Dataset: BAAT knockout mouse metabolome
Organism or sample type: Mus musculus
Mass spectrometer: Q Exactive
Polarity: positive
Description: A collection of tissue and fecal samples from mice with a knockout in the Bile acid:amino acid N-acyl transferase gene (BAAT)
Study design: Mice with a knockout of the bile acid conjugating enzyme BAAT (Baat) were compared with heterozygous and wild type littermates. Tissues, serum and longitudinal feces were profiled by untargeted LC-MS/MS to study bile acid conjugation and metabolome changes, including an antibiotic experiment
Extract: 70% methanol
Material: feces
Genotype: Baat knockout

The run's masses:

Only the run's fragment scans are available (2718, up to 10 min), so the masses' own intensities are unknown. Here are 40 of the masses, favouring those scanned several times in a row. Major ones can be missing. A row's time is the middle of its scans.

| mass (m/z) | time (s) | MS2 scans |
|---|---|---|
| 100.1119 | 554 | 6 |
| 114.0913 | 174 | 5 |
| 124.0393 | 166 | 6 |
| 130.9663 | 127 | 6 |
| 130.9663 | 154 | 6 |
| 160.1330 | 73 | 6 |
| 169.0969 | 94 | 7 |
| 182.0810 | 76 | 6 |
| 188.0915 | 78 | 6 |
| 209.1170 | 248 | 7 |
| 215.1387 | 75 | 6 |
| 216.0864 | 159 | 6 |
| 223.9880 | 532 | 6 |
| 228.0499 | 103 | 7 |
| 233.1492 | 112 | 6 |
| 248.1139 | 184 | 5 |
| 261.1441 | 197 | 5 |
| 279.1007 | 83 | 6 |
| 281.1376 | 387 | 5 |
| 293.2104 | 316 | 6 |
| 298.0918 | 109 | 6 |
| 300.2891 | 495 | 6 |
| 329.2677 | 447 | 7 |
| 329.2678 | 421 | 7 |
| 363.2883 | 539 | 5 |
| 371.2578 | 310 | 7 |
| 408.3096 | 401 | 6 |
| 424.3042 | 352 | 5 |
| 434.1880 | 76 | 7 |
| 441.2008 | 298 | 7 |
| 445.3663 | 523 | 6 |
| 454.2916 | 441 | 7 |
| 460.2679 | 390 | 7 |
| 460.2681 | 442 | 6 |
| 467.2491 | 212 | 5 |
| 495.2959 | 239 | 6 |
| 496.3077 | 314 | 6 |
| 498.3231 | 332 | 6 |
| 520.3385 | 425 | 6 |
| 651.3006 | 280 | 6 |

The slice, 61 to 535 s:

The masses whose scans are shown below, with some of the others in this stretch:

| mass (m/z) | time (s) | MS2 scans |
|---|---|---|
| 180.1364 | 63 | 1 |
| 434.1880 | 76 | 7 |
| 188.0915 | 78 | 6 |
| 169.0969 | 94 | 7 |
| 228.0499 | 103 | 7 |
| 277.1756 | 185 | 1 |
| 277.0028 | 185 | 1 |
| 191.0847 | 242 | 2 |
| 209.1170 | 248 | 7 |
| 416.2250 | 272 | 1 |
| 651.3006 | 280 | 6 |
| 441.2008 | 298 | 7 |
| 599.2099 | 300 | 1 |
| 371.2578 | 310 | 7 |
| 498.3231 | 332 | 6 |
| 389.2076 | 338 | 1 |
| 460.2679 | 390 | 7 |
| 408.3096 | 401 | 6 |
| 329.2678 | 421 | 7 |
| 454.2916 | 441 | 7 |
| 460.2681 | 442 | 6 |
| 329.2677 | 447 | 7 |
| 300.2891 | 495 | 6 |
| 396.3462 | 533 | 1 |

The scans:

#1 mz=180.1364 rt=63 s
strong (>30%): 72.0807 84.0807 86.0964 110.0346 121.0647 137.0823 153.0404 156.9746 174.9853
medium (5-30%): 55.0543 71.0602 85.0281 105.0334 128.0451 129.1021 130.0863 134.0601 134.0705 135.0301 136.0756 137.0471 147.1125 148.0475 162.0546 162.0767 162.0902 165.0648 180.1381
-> By mass alone: 136.0756 C8H10NO+, 121.0647 C8H9O+, 86.0964 C5H12N+, 84.0807 C5H10N+, 72.0807 C4H10N+, 55.0543 C4H7+. Often a marker: 136.0756 (tyrosine immonium), 86.0964 (leucine or isoleucine immonium), 84.0807 (lysine or pipecolate immonium); isomers are possible.

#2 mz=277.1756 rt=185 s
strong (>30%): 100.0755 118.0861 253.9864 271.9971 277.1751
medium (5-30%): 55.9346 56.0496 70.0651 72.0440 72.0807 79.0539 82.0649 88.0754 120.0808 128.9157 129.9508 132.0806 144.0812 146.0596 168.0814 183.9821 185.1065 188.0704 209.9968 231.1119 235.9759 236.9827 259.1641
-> By mass alone: 144.0812 C10H10N+, 118.0861 C5H12NO2+, 100.0755 C5H10NO+, 88.0754 C4H10NO+, 82.0649 C5H8N+, 79.0539 C6H7+, 72.0807 C4H10N+, 72.0440 C3H6NO+, 70.0651 C4H8N+, 56.0496 C3H6N+.

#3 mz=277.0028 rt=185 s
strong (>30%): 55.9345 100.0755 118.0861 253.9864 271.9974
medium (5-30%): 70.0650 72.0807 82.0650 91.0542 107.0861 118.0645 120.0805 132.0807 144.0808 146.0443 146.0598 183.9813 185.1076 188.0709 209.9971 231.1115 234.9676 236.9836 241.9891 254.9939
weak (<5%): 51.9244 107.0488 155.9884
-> Probably not a sample metabolite as such: iron adduct ion, FeC11H11NO4+. (p = 0.75)

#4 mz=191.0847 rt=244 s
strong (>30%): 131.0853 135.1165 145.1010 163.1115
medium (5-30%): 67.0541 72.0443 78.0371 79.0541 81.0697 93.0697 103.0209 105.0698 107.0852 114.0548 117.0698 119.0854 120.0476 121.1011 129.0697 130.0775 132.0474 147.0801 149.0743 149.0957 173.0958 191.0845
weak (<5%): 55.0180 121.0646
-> Ion formula C7H15N2O2S+; adduct and structure open. This scan alone may not settle the call.

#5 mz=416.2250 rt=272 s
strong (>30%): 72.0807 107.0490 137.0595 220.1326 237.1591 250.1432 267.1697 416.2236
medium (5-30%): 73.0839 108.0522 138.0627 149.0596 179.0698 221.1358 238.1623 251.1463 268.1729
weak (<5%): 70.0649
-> Ion C23H31N2O5+, likely [M+H]+ of C23H30N2O5; structure open. (p = 0.88) Likely class: Phenols. The selected precursor is its M+1 isotope peak.

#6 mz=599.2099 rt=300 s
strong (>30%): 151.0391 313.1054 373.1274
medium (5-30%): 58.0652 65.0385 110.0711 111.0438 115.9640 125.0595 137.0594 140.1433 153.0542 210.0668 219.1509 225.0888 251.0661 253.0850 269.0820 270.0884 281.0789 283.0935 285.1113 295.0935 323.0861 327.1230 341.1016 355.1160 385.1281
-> Tentative composition C31H35O12+. (p = 0.78).
Peak assignments:
- 385.1281: C21H21O7+
- 373.1274: C20H21O7+
- 355.1160: C20H19O6+
- 341.1016: C19H17O6+
- 327.1230: C19H19O5+
- 313.1054: C18H17O5+
- 285.1113: C17H17O4+
- 253.0850: C16H13O3+
- 153.0542: C8H9O3+
- 151.0391: C8H7O3+
- 137.0594: C8H9O2+
- 125.0595: C7H9O2+
- 111.0438: C6H7O2+
- 65.0385: C5H5+

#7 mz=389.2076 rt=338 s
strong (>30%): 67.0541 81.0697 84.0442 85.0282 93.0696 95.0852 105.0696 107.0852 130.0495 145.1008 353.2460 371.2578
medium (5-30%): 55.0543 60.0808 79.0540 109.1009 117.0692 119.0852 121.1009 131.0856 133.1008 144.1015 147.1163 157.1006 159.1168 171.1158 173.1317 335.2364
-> By mass alone: 173.1317 C13H17+, 171.1158 C13H15+, 159.1168 C12H15+, 157.1006 C12H13+, 147.1163 C11H15+, 145.1008 C11H13+, 144.1015 C7H14NO2+, 133.1008 C10H13+, 131.0856 C10H11+, 130.0495 C5H8NO3+, 121.1009 C9H13+, 119.0852 C9H11+, 117.0692 C9H9+, 109.1009 C8H13+, 107.0852 C8H11+, 105.0696 C8H9+, 95.0852 C7H11+, 93.0696 C7H9+, 85.0282 C4H5O2+, 84.0442 C4H6NO+, 81.0697 C6H9+, 79.0540 C6H7+, 67.0541 C5H7+, 60.0808 C3H10N+, 55.0543 C4H7+. Often a marker: 85.0282 (the acylcarnitine marker), 84.0442 (glutamate or glutamine fragment); isomers are possible.

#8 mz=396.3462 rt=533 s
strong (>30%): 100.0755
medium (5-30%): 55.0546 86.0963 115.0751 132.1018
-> Tentatively the lipid FA 18:1 amide of leucine (C24H45NO3, [M+H]+). (p = 0.67).
Peak assignments:
- 132.1018: C6H14NO2+
- 115.0751: C6H11O2+
- 100.0755: C5H10NO+
- 86.0963: C5H12N+
- 55.0546: C4H7+

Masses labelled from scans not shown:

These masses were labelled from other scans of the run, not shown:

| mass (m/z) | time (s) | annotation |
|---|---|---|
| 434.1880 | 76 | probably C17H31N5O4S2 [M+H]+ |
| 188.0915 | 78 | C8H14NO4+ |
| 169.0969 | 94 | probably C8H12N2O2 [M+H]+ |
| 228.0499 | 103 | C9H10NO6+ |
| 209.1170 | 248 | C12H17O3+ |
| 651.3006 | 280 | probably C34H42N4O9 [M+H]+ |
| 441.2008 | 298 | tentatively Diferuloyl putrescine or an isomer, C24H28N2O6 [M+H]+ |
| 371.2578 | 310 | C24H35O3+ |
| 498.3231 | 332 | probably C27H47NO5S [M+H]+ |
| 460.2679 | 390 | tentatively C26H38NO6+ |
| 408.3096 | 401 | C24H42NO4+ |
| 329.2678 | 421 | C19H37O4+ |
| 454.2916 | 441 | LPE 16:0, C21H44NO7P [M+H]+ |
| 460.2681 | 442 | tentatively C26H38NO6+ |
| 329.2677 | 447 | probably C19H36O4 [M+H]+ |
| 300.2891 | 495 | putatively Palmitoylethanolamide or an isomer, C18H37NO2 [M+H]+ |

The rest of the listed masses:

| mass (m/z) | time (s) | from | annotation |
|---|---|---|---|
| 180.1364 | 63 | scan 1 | no label |
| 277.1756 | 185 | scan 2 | no label |
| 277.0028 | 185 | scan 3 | probably an iron adduct ion |
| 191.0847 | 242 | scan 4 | probably C7H15N2O2S+ |
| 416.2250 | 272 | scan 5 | perhaps an isotope peak of C23H31N2O5+ |
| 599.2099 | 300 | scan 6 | tentatively C31H35O12+ |
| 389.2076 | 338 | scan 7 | no label |
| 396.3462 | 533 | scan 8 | tentatively FA 18:1 amide of leucine, C24H45NO3 [M+H]+ |